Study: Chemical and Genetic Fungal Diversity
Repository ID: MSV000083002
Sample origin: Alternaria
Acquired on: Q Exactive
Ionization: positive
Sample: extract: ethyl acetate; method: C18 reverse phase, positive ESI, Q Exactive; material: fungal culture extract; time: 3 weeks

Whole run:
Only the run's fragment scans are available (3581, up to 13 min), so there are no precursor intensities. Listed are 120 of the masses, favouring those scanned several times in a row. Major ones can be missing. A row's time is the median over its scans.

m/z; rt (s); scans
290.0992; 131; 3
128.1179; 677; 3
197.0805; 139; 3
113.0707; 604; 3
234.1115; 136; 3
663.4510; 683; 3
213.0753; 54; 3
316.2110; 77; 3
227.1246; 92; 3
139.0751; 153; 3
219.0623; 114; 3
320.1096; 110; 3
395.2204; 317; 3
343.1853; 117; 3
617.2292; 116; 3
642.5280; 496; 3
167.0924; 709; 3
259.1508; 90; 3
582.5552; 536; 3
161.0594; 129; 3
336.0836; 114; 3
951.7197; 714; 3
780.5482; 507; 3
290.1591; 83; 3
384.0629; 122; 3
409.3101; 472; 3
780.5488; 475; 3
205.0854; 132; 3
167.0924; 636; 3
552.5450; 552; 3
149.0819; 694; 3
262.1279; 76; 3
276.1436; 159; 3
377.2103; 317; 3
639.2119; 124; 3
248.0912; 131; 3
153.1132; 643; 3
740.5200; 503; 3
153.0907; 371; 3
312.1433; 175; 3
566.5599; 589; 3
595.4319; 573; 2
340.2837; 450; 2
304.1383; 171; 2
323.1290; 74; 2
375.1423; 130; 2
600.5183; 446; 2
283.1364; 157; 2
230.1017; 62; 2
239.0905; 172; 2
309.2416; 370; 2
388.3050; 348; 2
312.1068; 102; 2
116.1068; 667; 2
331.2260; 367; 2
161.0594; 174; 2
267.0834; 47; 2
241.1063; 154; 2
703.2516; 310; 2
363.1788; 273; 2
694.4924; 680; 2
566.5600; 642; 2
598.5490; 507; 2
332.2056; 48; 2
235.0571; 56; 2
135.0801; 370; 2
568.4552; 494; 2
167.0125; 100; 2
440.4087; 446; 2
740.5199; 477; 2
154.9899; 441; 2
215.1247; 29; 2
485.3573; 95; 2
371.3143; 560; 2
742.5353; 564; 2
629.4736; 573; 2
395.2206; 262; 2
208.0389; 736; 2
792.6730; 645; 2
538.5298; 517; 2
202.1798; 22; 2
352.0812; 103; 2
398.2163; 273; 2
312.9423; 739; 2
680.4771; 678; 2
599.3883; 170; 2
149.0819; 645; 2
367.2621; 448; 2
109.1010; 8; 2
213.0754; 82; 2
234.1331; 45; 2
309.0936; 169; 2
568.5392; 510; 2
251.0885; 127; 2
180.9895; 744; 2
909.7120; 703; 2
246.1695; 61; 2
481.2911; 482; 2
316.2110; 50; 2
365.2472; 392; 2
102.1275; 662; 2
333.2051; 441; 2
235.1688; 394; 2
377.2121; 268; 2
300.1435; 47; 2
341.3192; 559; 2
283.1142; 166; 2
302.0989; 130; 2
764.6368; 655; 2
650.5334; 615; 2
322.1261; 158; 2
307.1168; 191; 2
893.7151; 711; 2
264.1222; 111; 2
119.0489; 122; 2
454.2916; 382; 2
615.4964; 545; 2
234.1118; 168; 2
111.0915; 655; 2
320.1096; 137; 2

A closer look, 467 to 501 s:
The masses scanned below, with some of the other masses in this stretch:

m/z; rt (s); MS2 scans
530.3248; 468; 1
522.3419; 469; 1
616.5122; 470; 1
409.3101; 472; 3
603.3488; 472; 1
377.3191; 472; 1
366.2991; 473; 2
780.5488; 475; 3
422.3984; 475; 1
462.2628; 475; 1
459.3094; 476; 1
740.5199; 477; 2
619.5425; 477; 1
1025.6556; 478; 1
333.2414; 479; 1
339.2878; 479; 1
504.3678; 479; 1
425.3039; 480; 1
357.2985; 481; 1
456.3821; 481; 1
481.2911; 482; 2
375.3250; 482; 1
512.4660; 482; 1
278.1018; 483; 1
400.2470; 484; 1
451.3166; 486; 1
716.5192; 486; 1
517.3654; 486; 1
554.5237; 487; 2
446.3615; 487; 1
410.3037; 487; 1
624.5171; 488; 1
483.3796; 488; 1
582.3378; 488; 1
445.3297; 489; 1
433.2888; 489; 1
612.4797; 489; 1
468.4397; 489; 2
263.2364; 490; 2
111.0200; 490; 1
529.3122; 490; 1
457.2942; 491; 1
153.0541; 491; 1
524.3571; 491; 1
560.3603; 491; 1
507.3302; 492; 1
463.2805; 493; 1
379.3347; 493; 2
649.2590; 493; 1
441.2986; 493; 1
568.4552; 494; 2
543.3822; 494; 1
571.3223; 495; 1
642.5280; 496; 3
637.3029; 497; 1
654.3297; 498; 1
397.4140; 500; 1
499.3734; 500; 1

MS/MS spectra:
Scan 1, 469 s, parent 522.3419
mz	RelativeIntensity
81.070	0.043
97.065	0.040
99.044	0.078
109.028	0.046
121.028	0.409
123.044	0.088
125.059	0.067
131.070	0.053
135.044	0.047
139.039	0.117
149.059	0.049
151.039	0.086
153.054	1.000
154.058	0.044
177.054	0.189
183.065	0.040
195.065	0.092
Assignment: Tentative composition C29H48NO7+. Confidence 0.55.
Annotated peaks:
- 81.070: C6H9+
- 97.065: C6H9O+
- 99.044: C5H7O2+
- 109.028: C6H5O2+
- 121.028: C7H5O2+
- 123.044: C7H7O2+
- 125.059: C7H9O2+
- 131.070: C6H11O3+
- 135.044: C8H7O2+
- 139.039: C7H7O3+
- 149.059: C9H9O2+
- 151.039: C8H7O3+
- 153.054: C8H9O3+
- 177.054: C10H9O3+
- 183.065: C9H11O4+
- 195.065: C10H11O4+

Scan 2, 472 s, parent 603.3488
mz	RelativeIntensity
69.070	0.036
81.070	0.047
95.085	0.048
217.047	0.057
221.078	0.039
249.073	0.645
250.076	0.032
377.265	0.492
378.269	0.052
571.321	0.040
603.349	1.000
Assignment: Tentative composition C32H52NaO9+. Confidence 0.51.
Annotated peaks:
- 69.070: C5H9+
- 81.070: C6H9+
- 95.085: C7H11+
- 217.047: C10H10NaO4+
- 221.078: C10H14NaO4+
- 249.073: C11H14NaO5+
- 377.265: C21H38NaO4+
- 571.321: C31H48NaO8+
- 603.349: C32H52NaO9+ (precursor)

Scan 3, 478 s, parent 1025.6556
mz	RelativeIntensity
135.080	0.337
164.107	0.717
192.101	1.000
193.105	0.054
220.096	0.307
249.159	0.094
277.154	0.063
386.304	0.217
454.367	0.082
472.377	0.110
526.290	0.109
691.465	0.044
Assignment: Fragments with one fitting formula: 164.107 C10H14NO+, 135.080 C9H11O+.

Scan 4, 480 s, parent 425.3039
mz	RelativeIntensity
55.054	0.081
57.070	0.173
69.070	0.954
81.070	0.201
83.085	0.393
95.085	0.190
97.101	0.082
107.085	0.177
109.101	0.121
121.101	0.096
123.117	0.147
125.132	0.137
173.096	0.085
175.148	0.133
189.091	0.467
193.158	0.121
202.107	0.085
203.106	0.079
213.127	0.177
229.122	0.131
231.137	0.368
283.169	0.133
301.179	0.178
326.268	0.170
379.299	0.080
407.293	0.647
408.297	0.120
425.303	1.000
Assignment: The ion is C28H41O3+. Confidence 1.00.
Annotated peaks:
- 55.054: C4H7+
- 57.070: C4H9+
- 69.070: C5H9+
- 81.070: C6H9+
- 83.085: C6H11+
- 95.085: C7H11+
- 97.101: C7H13+
- 107.085: C8H11+
- 109.101: C8H13+
- 123.117: C9H15+
- 125.132: C9H17+
- 173.096: C12H13O+
- 175.148: C13H19+
- 189.091: C12H13O2+
- 193.158: C13H21O+
- 203.106: C13H15O2+
- 213.127: C15H17O+
- 229.122: C15H17O2+
- 231.137: C15H19O2+
- 283.169: C19H23O2+
- 301.179: C19H25O3+
- 379.299: C27H39O+
- 407.293: C28H39O2+
- 425.303: C28H41O3+ (precursor)

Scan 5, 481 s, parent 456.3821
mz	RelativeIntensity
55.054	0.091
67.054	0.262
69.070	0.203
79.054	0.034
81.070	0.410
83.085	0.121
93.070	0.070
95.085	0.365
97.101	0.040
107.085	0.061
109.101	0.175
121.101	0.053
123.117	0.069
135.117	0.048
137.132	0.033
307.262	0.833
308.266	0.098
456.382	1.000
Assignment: Tentative composition C30H50NO2+. Confidence 0.78.
Annotated peaks:
- 55.054: C4H7+
- 67.054: C5H7+
- 69.070: C5H9+
- 79.054: C6H7+
- 81.070: C6H9+
- 83.085: C6H11+
- 93.070: C7H9+
- 95.085: C7H11+
- 97.101: C7H13+
- 107.085: C8H11+
- 109.101: C8H13+
- 123.117: C9H15+
- 135.117: C10H15+
- 137.132: C10H17+
- 307.262: C20H35O2+
- 456.382: C30H50NO2+ (precursor)

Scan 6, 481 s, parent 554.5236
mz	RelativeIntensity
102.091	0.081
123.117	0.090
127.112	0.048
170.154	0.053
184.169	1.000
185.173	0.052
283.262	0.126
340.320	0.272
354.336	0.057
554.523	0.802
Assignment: Tentative composition C33H68N3O3+. This ion alone may not settle the call. Confidence 0.58.
Annotated peaks:
- 102.091: C5H12NO+
- 123.117: C9H15+
- 127.112: C8H15O+
- 170.154: C10H20NO+
- 184.169: C11H22NO+
- 283.262: C18H35O2+
- 340.320: C21H42NO2+
- 354.336: C22H44NO2+
- 554.523: C33H68N3O3+ (precursor)

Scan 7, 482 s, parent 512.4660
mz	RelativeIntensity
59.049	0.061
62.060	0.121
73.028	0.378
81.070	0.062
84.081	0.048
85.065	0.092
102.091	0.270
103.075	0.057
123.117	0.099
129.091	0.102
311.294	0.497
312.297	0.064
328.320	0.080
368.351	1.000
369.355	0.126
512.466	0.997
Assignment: The ion is C31H62NO4+. Confidence 0.97. Class: Fatty Acyls.
Annotated peaks:
- 59.049: C3H7O+
- 62.060: C2H8NO+
- 73.028: C3H5O2+
- 81.070: C6H9+
- 84.081: C5H10N+
- 85.065: C5H9O+
- 102.091: C5H12NO+
- 103.075: C5H11O2+
- 123.117: C9H15+
- 129.091: C7H13O2+
- 311.294: C20H39O2+
- 328.320: C20H42NO2+
- 368.351: C23H46NO2+
- 512.466: C31H62NO4+ (precursor)

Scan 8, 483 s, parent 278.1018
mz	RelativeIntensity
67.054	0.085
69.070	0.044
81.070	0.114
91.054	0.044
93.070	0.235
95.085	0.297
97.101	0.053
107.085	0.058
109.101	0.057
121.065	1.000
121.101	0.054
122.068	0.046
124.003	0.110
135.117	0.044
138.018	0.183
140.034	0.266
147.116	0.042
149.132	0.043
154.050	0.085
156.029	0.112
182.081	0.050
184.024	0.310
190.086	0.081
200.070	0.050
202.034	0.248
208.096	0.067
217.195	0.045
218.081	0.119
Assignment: Likely MCA17-1, CC=CC=CC=CC(O)=C1C(=O)NC(CC(=O)O)C1=O (C14H15NO5, [M+H]+). Confidence 0.73.
Annotated peaks:
- 67.054: C5H7+
- 69.070: C5H9+
- 81.070: C6H9+
- 91.054: C7H7+
- 93.070: C7H9+
- 95.085: C7H11+
- 107.085: C8H11+
- 109.101: C8H13+
- 121.065: C8H9O+
- 138.018: C6H4NO3+
- 140.034: C6H6NO3+
- 147.116: C11H15+
- 154.050: C7H8NO3+
- 156.029: C6H6NO4+
- 182.081: C9H12NO3+
- 184.024: C7H6NO5+
- 190.086: C11H12NO2+
- 200.070: C12H10NO2+
- 208.096: C11H14NO3+
- 218.081: C12H12NO3+
Structure candidates for C14H15NO5 [M+H]+, most likely first:
- MCA17-1, CC=CC=CC=CC(O)=C1C(=O)NC(CC(=O)O)C1=O 0.73
- not listed 0.27

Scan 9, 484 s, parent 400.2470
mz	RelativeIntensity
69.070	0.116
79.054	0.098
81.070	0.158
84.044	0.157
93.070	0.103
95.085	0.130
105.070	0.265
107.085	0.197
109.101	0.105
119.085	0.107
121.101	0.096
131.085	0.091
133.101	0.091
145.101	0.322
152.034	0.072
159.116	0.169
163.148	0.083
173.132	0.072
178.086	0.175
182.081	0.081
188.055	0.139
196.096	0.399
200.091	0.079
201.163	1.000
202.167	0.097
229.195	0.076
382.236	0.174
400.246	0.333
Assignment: Formula C24H33NO4, ion [M+H]+. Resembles Altersetin (CC=CC=CC1C=CC2CC(C)CCC2C1(C)C(O)=C1C(=O)C(C(C)O)N=C1O) but not peak for peak; possibly an isomer. The spectrum does not separate it from CC=CC=CC1C=CC2CC(C)CCC2C1(C)C(=O)c1c(O)[nH]c(C(C)O)c1O.
Annotated peaks:
- 79.054: C6H7+
- 81.070: C6H9+
- 84.044: C4H6NO+
- 93.070: C7H9+
- 95.085: C7H11+
- 105.070: C8H9+
- 107.085: C8H11+
- 109.101: C8H13+
- 119.085: C9H11+
- 131.085: C10H11+
- 133.101: C10H13+
- 145.101: C11H13+
- 152.034: C7H6NO3+
- 159.116: C12H15+
- 163.148: C12H19+
- 173.132: C13H17+
- 178.086: C10H12NO2+
- 182.081: C9H12NO3+
- 196.096: C10H14NO3+
- 201.163: C15H21+
- 382.236: C24H32NO3+
- 400.246: C24H34NO4+ (precursor)

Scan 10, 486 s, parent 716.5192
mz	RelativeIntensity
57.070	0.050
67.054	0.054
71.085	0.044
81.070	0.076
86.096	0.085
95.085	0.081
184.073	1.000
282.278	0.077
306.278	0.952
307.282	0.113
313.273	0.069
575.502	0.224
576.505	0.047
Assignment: Tentative composition C39H75NO8P+. Confidence 0.84.
Annotated peaks:
- 57.070: C4H9+
- 67.054: C5H7+
- 71.085: C5H11+
- 81.070: C6H9+
- 86.096: C5H12N+
- 95.085: C7H11+
- 184.073: C5H15NO4P+
- 282.278: C18H36NO+
- 306.278: C20H36NO+
- 313.273: C19H37O3+
- 575.502: C37H67O4+

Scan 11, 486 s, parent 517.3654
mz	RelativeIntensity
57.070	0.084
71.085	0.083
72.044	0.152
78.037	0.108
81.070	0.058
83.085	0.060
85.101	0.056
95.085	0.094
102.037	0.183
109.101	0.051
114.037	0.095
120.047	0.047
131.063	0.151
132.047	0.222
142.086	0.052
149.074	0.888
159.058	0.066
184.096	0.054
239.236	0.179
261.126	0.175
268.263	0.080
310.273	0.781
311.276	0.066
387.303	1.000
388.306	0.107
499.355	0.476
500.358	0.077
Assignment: Likely formula C27H52N2O5S ([M+H]+, ion C27H53N2O5S+). Confidence 0.98.
Annotated peaks:
- 57.070: C4H9+
- 71.085: C5H11+
- 72.044: C3H6NO+
- 78.037: C2H8NS+
- 81.070: C6H9+
- 83.085: C6H11+
- 85.101: C6H13+
- 95.085: C7H11+
- 102.037: C4H8NS+
- 109.101: C8H13+
- 114.037: C5H8NS+
- 120.047: C4H10NOS+
- 131.063: C5H11N2S+
- 132.047: C5H10NOS+
- 142.086: C7H12NO2+
- 149.074: C5H13N2OS+
- 159.058: C6H11N2OS+
- 184.096: C9H14NO3+
- 239.236: C16H31O+
- 268.263: C17H34NO+
- 310.273: C19H36NO2+
- 387.303: C21H43N2O2S+
- 499.355: C27H51N2O4S+
Structure candidates for C27H52N2O5S [M+H]+, most likely first:
- CCCCCCCCCCCCCCCC(=O)SCCNC(=O)CCNC(=O)C(O)C(C)(C)CO (in silico) 0.14
- CC(C)CCCCCCCCCCCCC(=O)SCCNC(=O)CCNC(=O)C(O)C(C)(C)CO (in silico) 0.03
- not listed 0.83

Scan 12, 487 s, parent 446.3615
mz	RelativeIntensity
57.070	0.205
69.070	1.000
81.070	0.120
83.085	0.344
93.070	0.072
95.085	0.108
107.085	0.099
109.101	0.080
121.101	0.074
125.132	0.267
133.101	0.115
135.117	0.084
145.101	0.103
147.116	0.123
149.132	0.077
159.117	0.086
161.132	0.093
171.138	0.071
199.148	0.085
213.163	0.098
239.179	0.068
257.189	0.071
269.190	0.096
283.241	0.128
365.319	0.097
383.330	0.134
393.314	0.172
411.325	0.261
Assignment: Likely formula C28H44O3 ([M+NH4]+, ion C28H48NO3+). Confidence 0.98.
Annotated peaks:
- 57.070: C4H9+
- 69.070: C5H9+
- 81.070: C6H9+
- 83.085: C6H11+
- 93.070: C7H9+
- 95.085: C7H11+
- 107.085: C8H11+
- 109.101: C8H13+
- 125.132: C9H17+
- 133.101: C10H13+
- 135.117: C10H15+
- 145.101: C11H13+
- 147.116: C11H15+
- 149.132: C11H17+
- 159.117: C12H15+
- 161.132: C12H17+
- 171.138: C10H19O2+
- 199.148: C15H19+
- 213.163: C16H21+
- 239.179: C18H23+
- 257.189: C18H25O+
- 283.241: C21H31+
- 365.319: C27H41+
- 383.330: C27H43O+
- 393.314: C28H41O+
- 411.325: C28H43O2+

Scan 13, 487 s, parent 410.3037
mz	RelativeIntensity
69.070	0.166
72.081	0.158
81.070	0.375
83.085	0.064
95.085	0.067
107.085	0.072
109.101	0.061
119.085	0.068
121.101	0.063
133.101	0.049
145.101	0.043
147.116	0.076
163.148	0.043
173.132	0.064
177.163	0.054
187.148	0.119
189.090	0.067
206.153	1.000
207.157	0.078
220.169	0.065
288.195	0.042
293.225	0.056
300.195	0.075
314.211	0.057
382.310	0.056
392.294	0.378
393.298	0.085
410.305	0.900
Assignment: The ion is C27H40NO2+. Confidence 0.93.
Annotated peaks:
- 69.070: C5H9+
- 72.081: C4H10N+
- 81.070: C6H9+
- 83.085: C6H11+
- 95.085: C7H11+
- 107.085: C8H11+
- 109.101: C8H13+
- 119.085: C9H11+
- 133.101: C10H13+
- 145.101: C11H13+
- 147.116: C11H15+
- 163.148: C12H19+
- 173.132: C13H17+
- 177.163: C13H21+
- 187.148: C14H19+
- 189.090: C12H13O2+
- 206.153: C13H20NO+
- 220.169: C14H22NO+
- 288.195: C18H26NO2+
- 293.225: C22H29+
- 300.195: C19H26NO2+
- 314.211: C20H28NO2+
- 382.310: C26H40NO+
- 392.294: C27H38NO+
- 410.305: C27H40NO2+ (precursor)

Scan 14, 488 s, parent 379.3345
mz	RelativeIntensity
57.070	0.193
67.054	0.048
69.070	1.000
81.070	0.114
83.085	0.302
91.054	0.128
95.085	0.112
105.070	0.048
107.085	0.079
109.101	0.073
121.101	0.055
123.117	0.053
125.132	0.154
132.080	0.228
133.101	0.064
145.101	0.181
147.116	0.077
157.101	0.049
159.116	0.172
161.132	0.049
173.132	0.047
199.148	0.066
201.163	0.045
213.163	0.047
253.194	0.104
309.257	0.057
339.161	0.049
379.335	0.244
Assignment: The ion is C28H43+. Confidence 1.00. Class: Steroids and steroid derivatives.
Annotated peaks:
- 57.070: C4H9+
- 67.054: C5H7+
- 69.070: C5H9+
- 81.070: C6H9+
- 83.085: C6H11+
- 91.054: C7H7+
- 95.085: C7H11+
- 105.070: C8H9+
- 107.085: C8H11+
- 109.101: C8H13+
- 123.117: C9H15+
- 125.132: C9H17+
- 133.101: C10H13+
- 145.101: C11H13+
- 147.116: C11H15+
- 157.101: C12H13+
- 159.116: C12H15+
- 161.132: C12H17+
- 173.132: C13H17+
- 199.148: C15H19+
- 201.163: C15H21+
- 213.163: C16H21+
- 253.194: C19H25+
- 309.257: C23H33+
- 379.335: C28H43+ (precursor)
Structure candidates, most likely first:
- Ergosterol, CC(C)C(C)C=CC(C)C1CCC2C3=CC=C4CC(O)CCC4(C)C3CCC21C as [M+H-H2O]+ 0.26
- CC(C)C(C)C=CC(C)C1CCC2C3C(O)C=C4CC(O)CCC4(C)C3CCC12C as [M+H-2H2O]+ 0.08
- CC1=C(C=CC2=CCCC3(C)C2CCC3C(C)C=CC(C)C(C)C)CC(O)CC1 as [M+H-H2O]+ 0.04
- ergosta-7,22-diene-3beta,6beta-diol, CC(C)C(C)C=CC(C)C1CCC2C3=CC(O)C4CC(O)CCC4(C)C3CCC21C as [M+H-2H2O]+ 0.03
- not listed 0.59

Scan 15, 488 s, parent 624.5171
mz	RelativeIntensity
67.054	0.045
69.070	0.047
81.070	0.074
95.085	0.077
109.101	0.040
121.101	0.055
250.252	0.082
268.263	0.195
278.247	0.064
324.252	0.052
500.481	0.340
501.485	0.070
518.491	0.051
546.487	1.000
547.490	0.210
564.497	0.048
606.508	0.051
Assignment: The ion is C37H70NO6+. Confidence 0.93.
Annotated peaks:
- 67.054: C5H7+
- 69.070: C5H9+
- 81.070: C6H9+
- 95.085: C7H11+
- 109.101: C8H13+
- 250.252: C17H32N+
- 268.263: C17H34NO+
- 278.247: C18H32NO+
- 324.252: C19H34NO3+
- 500.481: C34H62NO+
- 518.491: C34H64NO2+
- 546.487: C35H64NO3+
- 564.497: C35H66NO4+
- 606.508: C37H68NO5+

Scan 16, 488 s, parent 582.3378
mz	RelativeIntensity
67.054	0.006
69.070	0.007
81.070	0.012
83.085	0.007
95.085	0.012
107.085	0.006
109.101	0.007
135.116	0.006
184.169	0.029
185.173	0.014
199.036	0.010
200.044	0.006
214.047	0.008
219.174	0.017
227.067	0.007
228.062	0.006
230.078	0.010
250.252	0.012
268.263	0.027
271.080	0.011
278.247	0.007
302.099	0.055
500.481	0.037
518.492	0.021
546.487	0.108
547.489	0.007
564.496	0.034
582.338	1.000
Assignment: Tentative composition C32H49NNaO7+. This ion alone may not settle the call.

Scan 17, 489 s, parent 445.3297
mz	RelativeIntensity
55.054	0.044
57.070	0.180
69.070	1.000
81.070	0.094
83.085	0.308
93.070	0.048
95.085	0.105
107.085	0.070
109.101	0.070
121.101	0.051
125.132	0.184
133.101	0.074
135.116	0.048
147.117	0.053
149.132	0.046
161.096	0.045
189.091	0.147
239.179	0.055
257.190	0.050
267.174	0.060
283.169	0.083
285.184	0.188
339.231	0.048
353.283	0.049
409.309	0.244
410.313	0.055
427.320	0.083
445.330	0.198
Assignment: Likely formula C28H44O4 ([M+H]+, ion C28H45O4+). Confidence 0.92.
Annotated peaks:
- 55.054: C4H7+
- 57.070: C4H9+
- 69.070: C5H9+
- 81.070: C6H9+
- 83.085: C6H11+
- 93.070: C7H9+
- 95.085: C7H11+
- 107.085: C8H11+
- 109.101: C8H13+
- 125.132: C9H17+
- 133.101: C10H13+
- 135.116: C10H15+
- 147.117: C11H15+
- 149.132: C11H17+
- 161.096: C11H13O+
- 189.091: C12H13O2+
- 239.179: C18H23+
- 257.190: C18H25O+
- 285.184: C19H25O2+
- 353.283: C25H37O+
- 409.309: C28H41O2+
- 427.320: C28H43O3+
- 445.330: C28H45O4+ (precursor)
Structure candidates for C28H44O4 [M+H]+, most likely first:
- 3beta,5alpha,9alpha-trihydroxyergosta-7,22-dien-6-one, CC(C)C(C)C=CC(C)C1CCC2C3=CC(=O)C4(O)CC(O)CCC4(C)C3(O)CCC21C 0.32
- CC(C)C(C)C=CC(C)C1CCC2C1(C)CCC1C23OOC2(C=C3O)CC(O)CCC12C 0.07
- 5,9-Epidioxy-3-hydroxyergost-7-en-6-one, CC(C)C(C)CCC(C)C1CCC2C3=CC(=O)C45CC(O)CCC4(C)C3(CCC21C)OO5 0.04
- CC(C)C(C)C=CC(C)C1CCC2C1(C)CCC1C23OOC2(CC(O)CCC12C)C1OC13 0.03
- not listed 0.54

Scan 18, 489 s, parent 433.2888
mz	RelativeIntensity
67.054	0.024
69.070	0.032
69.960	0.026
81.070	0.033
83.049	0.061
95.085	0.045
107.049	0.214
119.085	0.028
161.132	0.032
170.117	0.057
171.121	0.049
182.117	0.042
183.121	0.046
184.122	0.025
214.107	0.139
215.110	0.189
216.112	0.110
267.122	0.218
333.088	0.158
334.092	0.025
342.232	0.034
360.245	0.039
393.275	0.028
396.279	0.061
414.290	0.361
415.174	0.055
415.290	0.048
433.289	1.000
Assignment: Fragments with one fitting formula: 170.117 C9H16NO2+, 161.132 C12H17+, 119.085 C9H11+, 107.049 C7H7O+, 95.085 C7H11+, 83.049 C5H7O+, 81.070 C6H9+, 69.070 C5H9+, 67.054 C5H7+.

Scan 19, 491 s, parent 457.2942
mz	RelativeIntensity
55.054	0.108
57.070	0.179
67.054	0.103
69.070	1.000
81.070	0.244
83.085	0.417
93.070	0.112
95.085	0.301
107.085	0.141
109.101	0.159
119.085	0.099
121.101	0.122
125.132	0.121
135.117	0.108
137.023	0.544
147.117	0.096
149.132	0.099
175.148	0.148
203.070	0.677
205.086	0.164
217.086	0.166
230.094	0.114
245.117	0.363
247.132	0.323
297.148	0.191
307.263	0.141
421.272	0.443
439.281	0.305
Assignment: The ion is C28H41O5+. Confidence 1.00.
Annotated peaks:
- 55.054: C4H7+
- 57.070: C4H9+
- 67.054: C5H7+
- 69.070: C5H9+
- 81.070: C6H9+
- 83.085: C6H11+
- 93.070: C7H9+
- 95.085: C7H11+
- 107.085: C8H11+
- 109.101: C8H13+
- 119.085: C9H11+
- 125.132: C9H17+
- 135.117: C10H15+
- 137.023: C7H5O3+
- 147.117: C11H15+
- 149.132: C11H17+
- 175.148: C13H19+
- 203.070: C12H11O3+
- 205.086: C12H13O3+
- 217.086: C13H13O3+
- 230.094: C14H14O3+•
- 245.117: C15H17O3+
- 247.132: C15H19O3+
- 297.148: C19H21O3+
- 307.263: C20H35O2+
- 421.272: C28H37O3+

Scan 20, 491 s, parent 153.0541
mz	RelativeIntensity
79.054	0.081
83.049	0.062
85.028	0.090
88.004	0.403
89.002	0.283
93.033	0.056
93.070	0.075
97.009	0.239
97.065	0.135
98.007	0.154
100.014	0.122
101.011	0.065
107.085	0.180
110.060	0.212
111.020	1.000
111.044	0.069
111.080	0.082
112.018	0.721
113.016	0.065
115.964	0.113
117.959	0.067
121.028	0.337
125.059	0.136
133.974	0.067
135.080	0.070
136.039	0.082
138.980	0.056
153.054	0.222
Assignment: Tentative composition C8H9O3+. Much of the strong signal is not assigned to this ion.

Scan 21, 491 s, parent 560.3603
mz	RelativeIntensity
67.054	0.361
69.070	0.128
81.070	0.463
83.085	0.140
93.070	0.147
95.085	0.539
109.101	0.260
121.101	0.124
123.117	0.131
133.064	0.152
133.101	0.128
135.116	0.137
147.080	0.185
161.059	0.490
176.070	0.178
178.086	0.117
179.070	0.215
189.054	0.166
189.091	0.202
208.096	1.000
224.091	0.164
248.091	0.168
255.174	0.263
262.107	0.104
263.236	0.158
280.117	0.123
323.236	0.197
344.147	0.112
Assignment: Fragments with one fitting formula: 135.116 C10H15+, 133.101 C10H13+, 123.117 C9H15+, 109.101 C8H13+, 95.085 C7H11+, 93.070 C7H9+, 83.085 C6H11+, 81.070 C6H9+, 69.070 C5H9+, 67.054 C5H7+. Candidate ion formulas, none certain: C29H54NO7S+ 0.14.

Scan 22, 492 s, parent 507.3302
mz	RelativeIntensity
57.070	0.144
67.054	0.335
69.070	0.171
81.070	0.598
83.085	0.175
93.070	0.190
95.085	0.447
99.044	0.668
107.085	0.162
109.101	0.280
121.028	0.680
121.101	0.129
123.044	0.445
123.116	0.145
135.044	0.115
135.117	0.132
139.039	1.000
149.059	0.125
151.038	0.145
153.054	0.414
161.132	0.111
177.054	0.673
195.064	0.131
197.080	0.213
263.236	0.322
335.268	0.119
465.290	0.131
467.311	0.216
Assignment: The ion is C29H47O7+. Confidence 0.92.
Annotated peaks:
- 57.070: C4H9+
- 67.054: C5H7+
- 69.070: C5H9+
- 81.070: C6H9+
- 83.085: C6H11+
- 93.070: C7H9+
- 95.085: C7H11+
- 99.044: C5H7O2+
- 107.085: C8H11+
- 109.101: C8H13+
- 121.028: C7H5O2+
- 123.044: C7H7O2+
- 123.116: C9H15+
- 135.044: C8H7O2+
- 135.117: C10H15+
- 139.039: C7H7O3+
- 149.059: C9H9O2+
- 151.038: C8H7O3+
- 153.054: C8H9O3+
- 161.132: C12H17+
- 177.054: C10H9O3+
- 195.064: C10H11O4+
- 197.080: C10H13O4+
- 263.236: C18H31O+

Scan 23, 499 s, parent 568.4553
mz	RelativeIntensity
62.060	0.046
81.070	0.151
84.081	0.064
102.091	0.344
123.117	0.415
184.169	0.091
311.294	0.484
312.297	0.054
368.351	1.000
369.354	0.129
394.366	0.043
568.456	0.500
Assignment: Likely formula C33H61NO6 ([M+H]+, ion C33H62NO6+). Confidence 0.96.
Annotated peaks:
- 62.060: C2H8NO+
- 81.070: C6H9+
- 84.081: C5H10N+
- 102.091: C5H12NO+
- 123.117: C9H15+
- 184.169: C11H22NO+
- 311.294: C20H39O2+
- 368.351: C23H46NO2+
- 394.366: C25H48NO2+
- 568.456: C33H62NO6+ (precursor)
Structure candidates for C33H61NO6 [M+H]+, most likely first:
- CCCCCCCCCCCCCCCCCC(=O)OCCN1C(C)(C)CC(OC(=O)CCC(=O)O)CC1(C)C (in silico) 0.22
- not listed 0.78

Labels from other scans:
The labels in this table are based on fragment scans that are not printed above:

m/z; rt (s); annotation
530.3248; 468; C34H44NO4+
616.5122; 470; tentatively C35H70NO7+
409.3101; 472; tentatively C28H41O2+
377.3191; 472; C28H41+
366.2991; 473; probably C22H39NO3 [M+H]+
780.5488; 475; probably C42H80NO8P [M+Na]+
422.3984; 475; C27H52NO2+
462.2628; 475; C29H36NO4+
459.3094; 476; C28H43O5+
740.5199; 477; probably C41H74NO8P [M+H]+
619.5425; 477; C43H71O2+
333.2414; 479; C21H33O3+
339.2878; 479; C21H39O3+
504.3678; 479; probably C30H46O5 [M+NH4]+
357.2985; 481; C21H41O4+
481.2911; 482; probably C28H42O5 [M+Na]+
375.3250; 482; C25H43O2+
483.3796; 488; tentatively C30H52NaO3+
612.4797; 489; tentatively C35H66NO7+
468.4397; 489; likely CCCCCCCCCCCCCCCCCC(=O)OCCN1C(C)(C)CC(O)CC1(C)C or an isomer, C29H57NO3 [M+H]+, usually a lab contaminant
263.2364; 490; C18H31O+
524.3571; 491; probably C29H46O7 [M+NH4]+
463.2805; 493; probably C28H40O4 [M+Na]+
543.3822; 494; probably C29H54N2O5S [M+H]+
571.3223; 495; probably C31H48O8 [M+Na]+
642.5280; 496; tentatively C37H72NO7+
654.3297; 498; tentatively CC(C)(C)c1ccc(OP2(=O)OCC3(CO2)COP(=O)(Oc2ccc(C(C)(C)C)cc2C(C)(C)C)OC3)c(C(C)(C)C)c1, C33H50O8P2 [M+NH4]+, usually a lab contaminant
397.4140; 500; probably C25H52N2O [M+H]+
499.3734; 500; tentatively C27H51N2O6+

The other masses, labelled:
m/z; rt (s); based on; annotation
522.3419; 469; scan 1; tentatively C29H48NO7+
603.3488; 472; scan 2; tentatively C32H52NaO9+
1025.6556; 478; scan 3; unassigned
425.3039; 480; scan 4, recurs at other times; C28H41O3+ (perhaps background, or a peak's tail)
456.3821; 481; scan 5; tentatively C30H50NO2+
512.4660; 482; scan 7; C31H62NO4+
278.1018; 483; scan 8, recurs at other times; likely MCA17-1, C14H15NO5 [M+H]+ (perhaps background, or a peak's tail)
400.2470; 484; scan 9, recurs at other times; tentatively Altersetin or an isomer, C24H33NO4 [M+H]+ (perhaps background, or a peak's tail)
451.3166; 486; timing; probably [M+Na]+ of the molecule that gives 446.3615 (C28H44O3)
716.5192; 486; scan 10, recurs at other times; tentatively C39H75NO8P+ (perhaps background, or a peak's tail)
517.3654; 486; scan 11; probably C27H52N2O5S [M+H]+
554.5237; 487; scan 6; tentatively C33H68N3O3+
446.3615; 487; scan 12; probably C28H44O3 [M+NH4]+
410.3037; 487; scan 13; C27H40NO2+
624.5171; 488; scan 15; C37H70NO6+
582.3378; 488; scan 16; tentatively C32H49NNaO7+
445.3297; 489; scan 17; probably C28H44O4 [M+H]+
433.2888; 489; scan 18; unassigned
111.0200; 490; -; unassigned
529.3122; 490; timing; probably [M+Na]+ of the molecule that gives 524.3571 (C29H46O7)
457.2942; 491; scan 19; C28H41O5+
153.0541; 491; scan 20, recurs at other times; tentatively C8H9O3+ (the spectrum may be mixed) (perhaps background, or a peak's tail)
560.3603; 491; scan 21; unassigned
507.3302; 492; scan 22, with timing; probably [M+H]+ of the molecule that gives 524.3571 (C29H46O7)
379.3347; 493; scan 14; C28H43+
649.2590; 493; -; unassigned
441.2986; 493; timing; probably [M+H]+ of the molecule that gives 463.2805 (C28H40O4)
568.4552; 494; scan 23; probably C33H61NO6 [M+H]+
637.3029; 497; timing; probably [M+H]+ of the molecule that gives 654.3297 (C33H50O8P2), usually a lab contaminant

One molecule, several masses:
- At 487 s, 2 masses probably come from one molecule, C28H44O3: 446.3615 [M+NH4]+ and 451.3166 [M+Na]+.
- At 491 s, 3 masses probably come from one molecule, C29H46O7: 524.3571 [M+NH4]+, 507.3302 [M+H]+ and 529.3122 [M+Na]+.
- At 493 s, 2 masses probably come from one molecule, C28H40O4: 463.2805 [M+Na]+ and 441.2986 [M+H]+.
- At 498 s, 2 masses probably come from one molecule, tentatively CC(C)(C)c1ccc(OP2(=O)OCC3(CO2)COP(=O)(Oc2ccc(C(C)(C)C)cc2C(C)(C)C)OC3)c(C(C)(C)C)c1 (C33H50O8P2), usually a lab contaminant: 654.3297 [M+NH4]+ and 637.3029 [M+H]+.